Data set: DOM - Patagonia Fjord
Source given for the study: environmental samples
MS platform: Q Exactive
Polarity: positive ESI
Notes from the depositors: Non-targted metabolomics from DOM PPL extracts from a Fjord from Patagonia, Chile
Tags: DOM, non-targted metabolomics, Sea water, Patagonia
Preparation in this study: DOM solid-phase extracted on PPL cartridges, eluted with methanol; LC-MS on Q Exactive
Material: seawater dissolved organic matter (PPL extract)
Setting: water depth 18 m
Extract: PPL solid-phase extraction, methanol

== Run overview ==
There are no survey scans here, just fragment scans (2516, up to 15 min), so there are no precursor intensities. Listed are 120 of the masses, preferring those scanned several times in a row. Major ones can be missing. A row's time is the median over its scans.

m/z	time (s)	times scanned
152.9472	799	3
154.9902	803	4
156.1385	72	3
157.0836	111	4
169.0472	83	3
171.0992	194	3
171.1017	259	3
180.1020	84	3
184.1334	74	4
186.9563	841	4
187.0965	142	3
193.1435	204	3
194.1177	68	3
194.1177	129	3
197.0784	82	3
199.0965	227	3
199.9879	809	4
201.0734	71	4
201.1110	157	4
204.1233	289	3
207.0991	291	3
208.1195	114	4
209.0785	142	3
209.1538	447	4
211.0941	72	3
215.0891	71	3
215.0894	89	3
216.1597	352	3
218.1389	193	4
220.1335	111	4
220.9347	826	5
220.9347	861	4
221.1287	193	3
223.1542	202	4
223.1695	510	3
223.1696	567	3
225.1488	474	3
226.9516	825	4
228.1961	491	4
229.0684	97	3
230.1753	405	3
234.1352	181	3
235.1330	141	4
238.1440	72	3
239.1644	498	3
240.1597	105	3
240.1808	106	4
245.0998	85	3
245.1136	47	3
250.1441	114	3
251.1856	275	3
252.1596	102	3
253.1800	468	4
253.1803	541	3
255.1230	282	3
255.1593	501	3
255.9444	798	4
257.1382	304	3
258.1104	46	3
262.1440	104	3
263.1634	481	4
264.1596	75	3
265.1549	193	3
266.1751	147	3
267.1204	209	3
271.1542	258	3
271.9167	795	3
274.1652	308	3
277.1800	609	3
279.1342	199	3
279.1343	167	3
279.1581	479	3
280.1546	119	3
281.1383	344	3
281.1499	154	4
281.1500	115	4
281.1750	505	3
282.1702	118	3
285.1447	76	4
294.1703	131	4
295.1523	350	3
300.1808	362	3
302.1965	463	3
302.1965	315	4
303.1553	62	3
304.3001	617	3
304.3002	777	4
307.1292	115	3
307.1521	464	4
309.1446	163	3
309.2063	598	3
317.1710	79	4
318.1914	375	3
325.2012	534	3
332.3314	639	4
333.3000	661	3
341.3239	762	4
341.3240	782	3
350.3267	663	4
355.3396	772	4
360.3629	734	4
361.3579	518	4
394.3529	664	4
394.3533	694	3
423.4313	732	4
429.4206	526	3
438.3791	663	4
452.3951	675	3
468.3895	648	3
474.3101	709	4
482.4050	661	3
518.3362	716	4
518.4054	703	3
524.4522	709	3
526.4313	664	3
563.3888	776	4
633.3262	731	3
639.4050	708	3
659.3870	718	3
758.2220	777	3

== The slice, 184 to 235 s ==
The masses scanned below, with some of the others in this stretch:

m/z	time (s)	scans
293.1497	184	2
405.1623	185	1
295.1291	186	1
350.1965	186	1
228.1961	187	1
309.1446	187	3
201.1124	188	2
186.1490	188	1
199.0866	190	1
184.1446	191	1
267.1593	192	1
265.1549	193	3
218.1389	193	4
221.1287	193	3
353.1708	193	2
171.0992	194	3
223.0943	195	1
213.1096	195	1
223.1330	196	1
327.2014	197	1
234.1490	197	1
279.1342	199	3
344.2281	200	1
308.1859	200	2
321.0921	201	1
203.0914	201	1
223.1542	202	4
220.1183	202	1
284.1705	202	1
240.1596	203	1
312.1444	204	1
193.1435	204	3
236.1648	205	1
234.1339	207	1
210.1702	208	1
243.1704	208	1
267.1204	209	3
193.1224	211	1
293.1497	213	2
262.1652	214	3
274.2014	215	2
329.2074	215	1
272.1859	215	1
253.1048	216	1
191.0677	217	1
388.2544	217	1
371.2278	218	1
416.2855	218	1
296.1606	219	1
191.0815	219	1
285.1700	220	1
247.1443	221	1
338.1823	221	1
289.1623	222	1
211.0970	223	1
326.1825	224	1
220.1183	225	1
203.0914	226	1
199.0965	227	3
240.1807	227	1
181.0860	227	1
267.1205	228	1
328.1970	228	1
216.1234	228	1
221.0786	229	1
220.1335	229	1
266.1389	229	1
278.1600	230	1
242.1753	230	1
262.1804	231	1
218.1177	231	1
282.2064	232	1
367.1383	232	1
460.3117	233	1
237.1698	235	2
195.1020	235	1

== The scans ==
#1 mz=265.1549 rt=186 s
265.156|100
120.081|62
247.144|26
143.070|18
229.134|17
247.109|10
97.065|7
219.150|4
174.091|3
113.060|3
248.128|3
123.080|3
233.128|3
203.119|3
Ion C14H21N2O3+, likely [M+H]+ of C14H20N2O3; structure open. Confidence 0.95.
Fragment ions:
265.156: precursor
248.128: C14H18NO3+ (NH3 lost)
247.144: C14H19N2O2+ (H2O lost)
233.128: C13H17N2O2+ (CH4O lost)
229.134: C14H17N2O+ (2 H2O lost)
219.150: C13H19N2O+ (CH2O2 lost)
174.091: C11H12NO+ (C3H9NO2 lost)
143.070: C7H11O3+
120.081: C8H10N+
113.060: C6H9O2+
97.065: C6H9O+

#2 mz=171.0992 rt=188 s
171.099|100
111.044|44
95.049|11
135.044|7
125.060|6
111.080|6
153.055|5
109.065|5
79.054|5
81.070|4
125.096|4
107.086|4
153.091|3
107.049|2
Best ion formula, uncertain: C7H16NaO3+. This ion alone may not settle the call.

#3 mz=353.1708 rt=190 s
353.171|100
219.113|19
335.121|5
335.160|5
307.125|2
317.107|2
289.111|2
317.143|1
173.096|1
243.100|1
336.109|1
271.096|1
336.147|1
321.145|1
Precursor loses H2O to 335.160. Tentative formulas, best first: C17H25N2O6+ 0.92. If right, neutral C17H24N2O6, [M+H]+. If C17H25N2O6+: fragments: 335.160 C17H23N2O5+, 321.145 C16H21N2O5+, 271.096 C16H15O4+, 219.113 C12H15N2O2+, 173.096 C12H13O+. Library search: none.

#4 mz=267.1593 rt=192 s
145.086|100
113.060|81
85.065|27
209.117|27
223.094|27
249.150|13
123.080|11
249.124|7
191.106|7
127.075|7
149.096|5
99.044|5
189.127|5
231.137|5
The ion is C15H23O4+. Confidence 0.99.
Fragment ions:
209.117: C12H17O3+ (C3H6O lost)
191.106: C12H15O2+ (C3H8O2 lost)
189.127: C13H17O+ (C2H6O3 lost)
149.096: C10H13O+
145.086: C7H13O3+
127.075: C7H11O2+
113.060: C6H9O2+
99.044: C5H7O2+
85.065: C5H9O+

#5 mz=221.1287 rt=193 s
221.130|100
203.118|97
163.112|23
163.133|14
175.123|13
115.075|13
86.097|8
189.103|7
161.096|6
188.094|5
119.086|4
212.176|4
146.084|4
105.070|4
Ion C12H17N2O2+, likely [M+H]+ of C12H16N2O2; structure open. A better scan would help confirm this. Confidence 0.77.
Fragment ions:
221.130: precursor
203.118: C12H15N2O+ (H2O lost)
189.103: C11H13N2O+ (CH4O lost)
175.123: C11H15N2+ (CH2O2 lost)
163.112: C11H15O+ (CH2N2O lost)
161.096: C11H13O+ (CH4N2O lost)
119.086: C9H11+
115.075: C6H11O2+
86.097: C5H12N+

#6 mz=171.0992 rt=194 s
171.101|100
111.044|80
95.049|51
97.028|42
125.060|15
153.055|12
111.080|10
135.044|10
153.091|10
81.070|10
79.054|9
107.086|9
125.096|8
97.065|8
Best ion formula, uncertain: C7H16NaO3+. This ion alone may not settle the call.

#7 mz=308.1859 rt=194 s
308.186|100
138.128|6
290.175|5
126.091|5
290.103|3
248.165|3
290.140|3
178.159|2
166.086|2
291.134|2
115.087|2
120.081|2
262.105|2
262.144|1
Ion C17H26NO4+, likely [M+H]+ of C17H25NO4; structure open. Confidence 0.72.
Structure candidates for C17H25NO4 [M+H]+, most likely first:
CCC1C2OC(=O)C(C)C2C23CCN4CCCCC1(O2)C43O: 4%
CC1OC2C(C)C(=O)OC2C1C1CCCCN2C(=O)CCC12: 4%
CC(C)C1C2C(=O)OC1C13OCCN1CC1CCC2(O)C13C: 4%
none of these: 88%
Fragment ions:
308.186: precursor
290.175: C17H24NO3+ (H2O lost)
262.144: C15H20NO3+ (C2H6O lost)
248.165: C15H22NO2+ (C2H4O2 lost)
178.159: C12H20N+
166.086: C9H12NO2+
138.128: C9H16N+
126.091: C7H12NO+
120.081: C8H10N+

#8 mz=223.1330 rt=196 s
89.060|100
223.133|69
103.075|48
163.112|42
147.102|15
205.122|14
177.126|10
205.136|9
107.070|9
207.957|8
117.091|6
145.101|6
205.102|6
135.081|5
The ion is C13H19O3+. Confidence 1.00.
Fragment ions:
223.133: precursor
205.122: C13H17O2+ (H2O lost)
163.112: C11H15O+ (C2H4O2 lost)
147.102: C7H15O3+ (C6H4 lost)
145.101: C11H13+ (C2H6O3 lost)
135.081: C9H11O+ (C4H8O2 lost)
117.091: C6H13O2+
107.070: C4H11O3+
103.075: C5H11O2+

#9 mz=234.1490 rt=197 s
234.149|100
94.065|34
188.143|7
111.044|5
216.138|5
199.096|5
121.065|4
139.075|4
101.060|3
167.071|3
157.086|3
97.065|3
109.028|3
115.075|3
The ion is C14H20NO2+. Confidence 0.99.
Fragment ions:
234.149: precursor
216.138: C14H18NO+ (H2O lost)
188.143: C13H18N+ (CH2O2 lost)
139.075: C8H11O2+ (C6H9N lost)
121.065: C8H9O+
115.075: C6H11O2+
111.044: C6H7O2+
109.028: C6H5O2+
101.060: C5H9O2+
97.065: C6H9O+
94.065: C6H8N+

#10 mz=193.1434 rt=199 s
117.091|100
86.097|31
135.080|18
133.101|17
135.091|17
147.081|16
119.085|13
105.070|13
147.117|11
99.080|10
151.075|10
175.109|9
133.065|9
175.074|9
Fragments with one fitting formula: 135.091 C8H11N2+, 117.091 C6H13O2+, 86.097 C5H12N+. No confident formula. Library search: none.

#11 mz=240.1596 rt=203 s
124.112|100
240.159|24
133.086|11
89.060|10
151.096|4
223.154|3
The ion is C13H22NO3+. Confidence 0.95.
Structure candidates for C13H21NO3 [M+H]+, most likely first:
O=C(OCC=CCO)C1CC2CCCCC2N1 (in silico): 8%
CCCC(=O)N1C(C(=O)O)CC2CCCCC21: 7%
none of these: 85%
Fragment ions:
240.159: precursor
124.112: C8H14N+

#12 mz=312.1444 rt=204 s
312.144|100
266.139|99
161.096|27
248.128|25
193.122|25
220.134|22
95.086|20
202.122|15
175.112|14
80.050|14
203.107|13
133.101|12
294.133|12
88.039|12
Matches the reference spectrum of 3-Pyrrolidineacetic acid, 2-carboxy-4-[(1Z,3E,5R)-5-carboxy-1-methyl-1,3-hexadien-1-yl]-, (2S,3S,4S)-. Formula C15H21NO6, ion [M+H]+, structure CC(=CC=CC(C)C(=O)O)C1CNC(C(=O)O)C1CC(=O)O.
Fragment ions:
312.144: precursor
294.133: C15H20NO5+ (H2O lost)
266.139: C14H20NO4+ (CH2O2 lost)
248.128: C14H18NO3+ (CH2O2 + H2O lost)
220.134: C13H18NO2+ (C2H4O4 lost)
203.107: C13H15O2+
202.122: C13H16NO+
193.122: C12H17O2+
175.112: C12H15O+
161.096: C11H13O+
95.086: C7H11+
88.039: C3H6NO2+
80.050: C5H6N+

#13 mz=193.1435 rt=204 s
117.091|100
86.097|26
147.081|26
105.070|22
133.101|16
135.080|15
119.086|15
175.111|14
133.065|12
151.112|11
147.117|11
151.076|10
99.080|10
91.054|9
Fragments with one fitting formula: 117.091 C6H13O2+, 86.097 C5H12N+. No confident formula. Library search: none.

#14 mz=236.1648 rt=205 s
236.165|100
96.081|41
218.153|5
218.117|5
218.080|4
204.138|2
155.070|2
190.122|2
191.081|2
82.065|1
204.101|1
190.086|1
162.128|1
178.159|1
The ion is C14H22NO2+. Confidence 0.96.
Fragment ions:
236.165: precursor
218.153: C14H20NO+ (H2O lost)
204.138: C13H18NO+ (CH4O lost)
190.122: C12H16NO+ (C2H6O lost)
96.081: C6H10N+

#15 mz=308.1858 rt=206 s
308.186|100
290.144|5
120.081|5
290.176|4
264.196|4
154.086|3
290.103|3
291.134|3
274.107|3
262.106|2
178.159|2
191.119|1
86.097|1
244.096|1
The ion is C17H26NO4+. A better scan would help confirm this. Confidence 0.97.
Structure candidates for C17H25NO4 [M+H]+, most likely first:
CCC1C2OC(=O)C(C)C2C23CCN4CCCCC1(O2)C43O: 4%
CC1OC2C(C)C(=O)OC2C1C1CCCCN2C(=O)CCC12: 3%
CC(C)C1C2C(=O)OC1C13OCCN1CC1CCC2(O)C13C: 3%
none of these: 90%
Fragment ions:
308.186: precursor
290.176: C17H24NO3+ (H2O lost)
264.196: C16H26NO2+ (CO2 lost)
178.159: C12H20N+
154.086: C8H12NO2+
120.081: C8H10N+
86.097: C5H12N+

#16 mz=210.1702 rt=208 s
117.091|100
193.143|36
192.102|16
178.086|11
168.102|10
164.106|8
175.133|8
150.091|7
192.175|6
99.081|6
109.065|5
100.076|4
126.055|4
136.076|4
Ion C9H24NO4+, likely [M+NH4]+ of C9H20O4; structure open. A better scan would help confirm this. Confidence 0.89.
Fragment ions:
193.143: C9H21O4+ (NH3 lost)
175.133: C9H19O3+ (H2O + NH3 lost)
117.091: C6H13O2+
109.065: C7H9O+
99.081: C6H11O+

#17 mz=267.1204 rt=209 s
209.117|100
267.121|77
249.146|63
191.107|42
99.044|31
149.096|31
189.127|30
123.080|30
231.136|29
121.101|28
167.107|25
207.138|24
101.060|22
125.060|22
Ion C12H20NaO5+, likely [M+Na]+ of C12H20O5; structure open. Confidence 0.87.
Fragment ions:
267.121: precursor
209.117: C12H17O3+
191.107: C12H15O2+
167.107: C10H15O2+
149.096: C10H13O+
125.060: C7H9O2+
101.060: C5H9O2+
99.044: C5H7O2+

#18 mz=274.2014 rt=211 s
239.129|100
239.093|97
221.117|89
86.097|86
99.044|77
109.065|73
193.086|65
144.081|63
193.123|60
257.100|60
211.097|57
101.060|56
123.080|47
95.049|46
The ion is C14H28NO4+. A better scan would help confirm this. Confidence 0.95.
Fragment ions:
193.123: C12H17O2+
109.065: C7H9O+
101.060: C5H9O2+
99.044: C5H7O2+
95.049: C6H7O+

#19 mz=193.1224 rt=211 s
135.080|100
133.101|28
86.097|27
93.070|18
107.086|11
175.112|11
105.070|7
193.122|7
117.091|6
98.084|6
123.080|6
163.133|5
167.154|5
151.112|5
Precursor loses H2O to 175.112. Fragments with one fitting formula: 151.112 C10H15O+, 135.080 C9H11O+, 107.086 C8H11+, 105.070 C8H9+, 93.070 C7H9+, 86.097 C5H12N+. No confident formula. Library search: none.

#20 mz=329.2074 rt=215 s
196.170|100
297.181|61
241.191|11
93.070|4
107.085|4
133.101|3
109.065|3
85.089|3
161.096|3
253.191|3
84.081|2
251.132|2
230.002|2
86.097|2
Precursor loses CH4O to 297.181. Tentative formulas, best first: C16H29N2O5+ 0.58. If right, neutral C16H28N2O5, [M+H]+. If C16H29N2O5+: peaks explained: 297.181 C15H25N2O4+, 241.191 C13H25N2O2+, 196.170 C12H22NO+. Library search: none.

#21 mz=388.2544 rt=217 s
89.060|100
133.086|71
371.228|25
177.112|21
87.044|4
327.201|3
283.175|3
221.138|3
Best structure, with high confidence: Octaethylene glycol, OCCOCCOCCOCCOCCOCCOCCOCCO (C16H34O9, [M+NH4]+). Confidence 0.91.
Structure candidates for C16H34O9 [M+NH4]+, most likely first:
Octaethylene glycol, OCCOCCOCCOCCOCCOCCOCCOCCO: 91%
none of these: 9%
Fragment ions:
371.228: C16H35O9+ (NH3 lost)
177.112: C8H17O4+ (*CCOCCOCCOCCO)
89.060: C4H9O2+ (*CCOCCO)

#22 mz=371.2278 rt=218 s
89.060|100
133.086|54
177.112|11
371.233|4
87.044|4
Comes out with scan 21, and together they fit one molecule, C16H34O9, as [M+NH4]+ there and [M+H]+ here. That would make the ion C16H35O9+.
Fragment ions:
177.112: C8H17O4+
89.060: C4H9O2+

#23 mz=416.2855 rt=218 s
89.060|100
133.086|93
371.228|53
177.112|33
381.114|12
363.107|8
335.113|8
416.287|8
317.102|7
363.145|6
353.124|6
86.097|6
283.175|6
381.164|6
Ion C18H42NO9+, likely [M+NH4]+ of C18H38O9; structure open. Confidence 0.96.
Fragment ions:
416.287: precursor
371.228: C16H35O9+ (C2H7N lost)
283.175: C12H27O7+
177.112: C8H17O4+
89.060: C4H9O2+

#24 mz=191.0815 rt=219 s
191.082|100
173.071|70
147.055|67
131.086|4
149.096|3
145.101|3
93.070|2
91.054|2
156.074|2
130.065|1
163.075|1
Ion C10H11N2O2+, likely [M+H]+ of C10H10N2O2; structure open. Confidence 0.90.
Structure candidates for C10H10N2O2 [M+H]+, most likely first:
3-(2-Hydroxyethyl)quinazolin-4(3H)-one, O=c1c2ccccc2ncn1CCO: 10%
2-[(1S)-1-hydroxyethyl]-1H-quinazolin-4-one, CC(O)c1nc(O)c2ccccc2n1: 5%
none of these: 85%
Fragment ions:
191.082: precursor
173.071: C10H9N2O+ (H2O lost)
147.055: C8H7N2O+ (C2H4O lost)

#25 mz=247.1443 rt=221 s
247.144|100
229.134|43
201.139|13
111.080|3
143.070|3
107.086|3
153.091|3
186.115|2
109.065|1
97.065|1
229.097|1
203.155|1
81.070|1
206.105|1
The ion is C14H19N2O2+. Confidence 0.99.
Fragment ions:
247.144: precursor
229.134: C14H17N2O+ (H2O lost)
201.139: C13H17N2+ (CH2O2 lost)
153.091: C9H13O2+ (C5H6N2 lost)
111.080: C7H11O+
107.086: C8H11+

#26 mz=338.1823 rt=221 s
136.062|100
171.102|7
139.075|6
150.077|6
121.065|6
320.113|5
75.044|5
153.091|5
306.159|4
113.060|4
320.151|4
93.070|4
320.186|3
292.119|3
Fragments with one fitting formula: 171.102 C9H15O3+, 150.077 C6H8N5+, 139.075 C8H11O2+, 136.062 C5H6N5+, 121.065 C8H9O+. Tentative formulas, best first: C15H24N5O4+ 0.29. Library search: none.

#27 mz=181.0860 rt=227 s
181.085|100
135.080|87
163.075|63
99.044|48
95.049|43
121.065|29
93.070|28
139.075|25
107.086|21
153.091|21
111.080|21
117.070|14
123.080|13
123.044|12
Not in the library, but it fragments like a known compound (C=CCc1cc(OC)c(O)cc1C) offset by +1.9793 = +O -CH2. Formula C10H12O3, [M+H]+. The link is tentative.
Fragment ions:
181.085: precursor
163.075: C10H11O2+ (H2O lost)
153.091: C9H13O2+ (CO lost)
139.075: C8H11O2+ (C2H2O lost)
135.080: C9H11O+ (CH2O2 lost)
123.044: C7H7O2+ (C3H6O lost)
121.065: C8H9O+ (C2H4O2 lost)
111.080: C7H11O+ (C3H2O2 lost)
107.086: C8H11+ (C2H2O3 lost)
95.049: C6H7O+ (C4H6O2 lost)
93.070: C7H9+ (C3H4O3 lost)

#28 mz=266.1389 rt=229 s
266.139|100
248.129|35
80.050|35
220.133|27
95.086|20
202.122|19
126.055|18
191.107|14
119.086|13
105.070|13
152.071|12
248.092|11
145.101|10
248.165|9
The ion is C14H20NO4+. Confidence 0.99.
Fragment ions:
266.139: precursor
248.129: C14H18NO3+ (H2O lost)
220.133: C13H18NO2+ (CH2O2 lost)
202.122: C13H16NO+ (CH2O2 + H2O lost)
191.107: C12H15O2+ (C2H5NO2 lost)
152.071: C8H10NO2+
145.101: C11H13+
126.055: C6H8NO2+
119.086: C9H11+
105.070: C8H9+
95.086: C7H11+
80.050: C5H6N+

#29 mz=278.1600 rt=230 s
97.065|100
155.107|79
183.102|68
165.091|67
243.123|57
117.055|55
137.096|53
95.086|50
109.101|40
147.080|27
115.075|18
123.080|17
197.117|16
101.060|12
The ion is C12H24NO6+. Confidence 1.00.
Fragment ions:
243.123: C12H19O5+ (H2O + NH3 lost)
197.117: C11H17O3+
183.102: C10H15O3+
165.091: C10H13O2+
155.107: C9H15O2+
147.080: C10H11O+
137.096: C9H13O+
117.055: C5H9O3+
115.075: C6H11O2+
109.101: C8H13+
101.060: C5H9O2+
97.065: C6H9O+
95.086: C7H11+

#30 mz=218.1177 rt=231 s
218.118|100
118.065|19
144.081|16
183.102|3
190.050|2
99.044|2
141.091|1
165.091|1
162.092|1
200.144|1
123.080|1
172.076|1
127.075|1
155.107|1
The ion is C13H16NO2+. Confidence 1.00.
Fragment ions:
218.118: precursor
172.076: C11H10NO+ (C2H6O lost)
165.091: C10H13O2+ (C3H3N lost)
162.092: C10H12NO+ (C3H4O lost)
144.081: C10H10N+ (C3H6O2 lost)
141.091: C8H13O2+ (C5H3N lost)
127.075: C7H11O2+ (C6H5N lost)
118.065: C8H8N+
99.044: C5H7O2+

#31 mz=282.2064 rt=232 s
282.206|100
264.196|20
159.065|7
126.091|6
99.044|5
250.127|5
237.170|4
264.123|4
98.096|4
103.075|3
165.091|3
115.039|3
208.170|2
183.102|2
Ion C16H28NO3+, likely [M+H]+ of C16H27NO3; structure open. Confidence 0.88.
Fragment ions:
282.206: precursor
264.196: C16H26NO2+ (H2O lost)
208.170: C13H22NO+ (C3H6O2 lost)
183.102: C10H15O3+ (C6H13N lost)
165.091: C10H13O2+
126.091: C7H12NO+
115.039: C5H7O3+
103.075: C5H11O2+
99.044: C5H7O2+
98.096: C6H12N+

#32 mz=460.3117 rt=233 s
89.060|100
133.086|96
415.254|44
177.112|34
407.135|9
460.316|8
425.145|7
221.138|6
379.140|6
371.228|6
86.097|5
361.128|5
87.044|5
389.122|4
Ion C20H46NO10+, likely [M+NH4]+ of C20H42O10; structure open. Confidence 0.95.
Fragment ions:
460.316: precursor
415.254: C18H39O10+ (C2H7N lost)
371.228: C16H35O9+ (C4H11NO lost)
221.138: C10H21O5+
177.112: C8H17O4+
89.060: C4H9O2+
87.044: C4H7O2+

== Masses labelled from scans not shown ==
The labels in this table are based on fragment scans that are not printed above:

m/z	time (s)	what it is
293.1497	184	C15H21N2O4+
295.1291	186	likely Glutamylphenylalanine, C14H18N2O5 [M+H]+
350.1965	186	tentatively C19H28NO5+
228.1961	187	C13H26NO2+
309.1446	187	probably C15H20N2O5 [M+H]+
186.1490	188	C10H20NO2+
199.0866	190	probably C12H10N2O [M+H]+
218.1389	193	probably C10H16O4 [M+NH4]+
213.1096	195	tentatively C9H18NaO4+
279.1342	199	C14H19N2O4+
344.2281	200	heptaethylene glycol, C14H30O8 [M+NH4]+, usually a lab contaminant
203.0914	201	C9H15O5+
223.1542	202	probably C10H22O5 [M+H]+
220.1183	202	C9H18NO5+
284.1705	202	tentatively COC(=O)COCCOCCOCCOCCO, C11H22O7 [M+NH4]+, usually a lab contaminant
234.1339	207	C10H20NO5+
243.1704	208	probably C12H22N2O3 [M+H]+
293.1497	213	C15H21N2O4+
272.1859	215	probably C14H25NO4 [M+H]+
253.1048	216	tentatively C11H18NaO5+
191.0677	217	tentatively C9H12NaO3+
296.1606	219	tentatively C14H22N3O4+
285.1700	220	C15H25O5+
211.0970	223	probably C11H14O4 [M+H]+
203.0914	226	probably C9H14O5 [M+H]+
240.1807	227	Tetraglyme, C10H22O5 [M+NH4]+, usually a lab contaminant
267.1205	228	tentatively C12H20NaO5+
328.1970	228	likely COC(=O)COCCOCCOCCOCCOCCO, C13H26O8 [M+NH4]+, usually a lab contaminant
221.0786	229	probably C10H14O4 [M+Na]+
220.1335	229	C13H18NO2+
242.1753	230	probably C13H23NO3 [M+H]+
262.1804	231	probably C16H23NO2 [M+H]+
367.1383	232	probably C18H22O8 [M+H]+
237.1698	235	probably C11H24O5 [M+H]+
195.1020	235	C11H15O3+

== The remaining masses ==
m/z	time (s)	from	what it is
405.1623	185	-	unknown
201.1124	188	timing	probably [M+H]+ of the molecule that gives 218.1389 (C10H16O4)
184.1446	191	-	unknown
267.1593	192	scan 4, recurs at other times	C15H23O4+ (perhaps background, or a peak's tail)
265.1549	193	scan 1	probably C14H20N2O3 [M+H]+
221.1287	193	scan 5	probably C12H16N2O2 [M+H]+
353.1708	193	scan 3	unknown
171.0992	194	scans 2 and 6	tentatively C7H16NaO3+
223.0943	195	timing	probably [M+Na]+ of the molecule that gives 218.1389 (C10H16O4)
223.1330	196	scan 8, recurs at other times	C13H19O3+ (perhaps background, or a peak's tail)
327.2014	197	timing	probably [M+H]+ of the molecule that gives 344.2281 (heptaethylene glycol), usually a lab contaminant
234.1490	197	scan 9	C14H20NO2+
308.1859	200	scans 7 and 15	probably C17H25NO4 [M+H]+
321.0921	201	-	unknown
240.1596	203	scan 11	C13H22NO3+
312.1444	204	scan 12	putatively 3-Pyrrolidineacetic acid, 2-carboxy-4-[(1Z,3E,5R)-5-carboxy-1-methyl-1,3-hexadien-1-yl]-, (2S,3S,4S)-, C15H21NO6 [M+H]+
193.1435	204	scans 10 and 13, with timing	probably [M+H]+ of the molecule that gives 210.1702 (C9H20O4)
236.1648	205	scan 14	C14H22NO2+
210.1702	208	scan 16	probably C9H20O4 [M+NH4]+
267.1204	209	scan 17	probably C12H20O5 [M+Na]+
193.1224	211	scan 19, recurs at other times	unknown (perhaps background, or a peak's tail)
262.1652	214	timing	probably [M+NH4]+ of the molecule that gives 267.1204 (C12H20O5)
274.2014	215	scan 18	probably C14H28NO4+
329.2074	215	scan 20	unknown
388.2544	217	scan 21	Octaethylene glycol, C16H34O9 [M+NH4]+, usually a lab contaminant
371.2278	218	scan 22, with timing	probably [M+H]+ of the molecule that gives 388.2544 (Octaethylene glycol), usually a lab contaminant
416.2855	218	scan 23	probably C18H38O9 [M+NH4]+, in a PEG-type series, so probably a contaminant
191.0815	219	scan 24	probably C10H10N2O2 [M+H]+
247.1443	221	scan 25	C14H19N2O2+
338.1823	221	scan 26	unknown
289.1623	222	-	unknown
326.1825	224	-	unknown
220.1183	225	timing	probably [M+NH4]+ of the molecule that gives 203.0914 (C9H14O5)
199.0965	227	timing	probably [M+H]+ of the molecule that gives 221.0786 (C10H14O4)
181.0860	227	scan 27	probably C10H12O3 [M+H]+
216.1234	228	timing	probably [M+NH4]+ of the molecule that gives 221.0786 (C10H14O4)
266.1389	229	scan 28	C14H20NO4+
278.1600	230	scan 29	C12H24NO6+
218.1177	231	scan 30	C13H16NO2+
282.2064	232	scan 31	probably C16H27NO3 [M+H]+
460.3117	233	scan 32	probably C20H42O10 [M+NH4]+, in a PEG-type series, so probably a contaminant

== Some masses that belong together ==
- At 193 s, 3 masses probably come from one molecule, C10H16O4: 218.1389 [M+NH4]+, 201.1124 [M+H]+ and 223.0943 [M+Na]+.
- At 200 s, 2 masses probably come from one molecule, heptaethylene glycol (C14H30O8), usually a lab contaminant: 344.2281 [M+NH4]+ and 327.2014 [M+H]+.
- At 208 s, 2 masses probably come from one molecule, C9H20O4: 210.1702 [M+NH4]+ and 193.1435 [M+H]+.
- At 209 s, 2 masses probably come from one molecule, C12H20O5: 267.1204 [M+Na]+ and 262.1652 [M+NH4]+.
- At 217 s, 2 masses probably come from one molecule, Octaethylene glycol (C16H34O9), usually a lab contaminant: 388.2544 [M+NH4]+ and 371.2278 [M+H]+.
- At 226 s, 2 masses probably come from one molecule, C9H14O5: 203.0914 [M+H]+ and 220.1183 [M+NH4]+.
- At 229 s, 3 masses probably come from one molecule, C10H14O4: 221.0786 [M+Na]+, 199.0965 [M+H]+ and 216.1234 [M+NH4]+.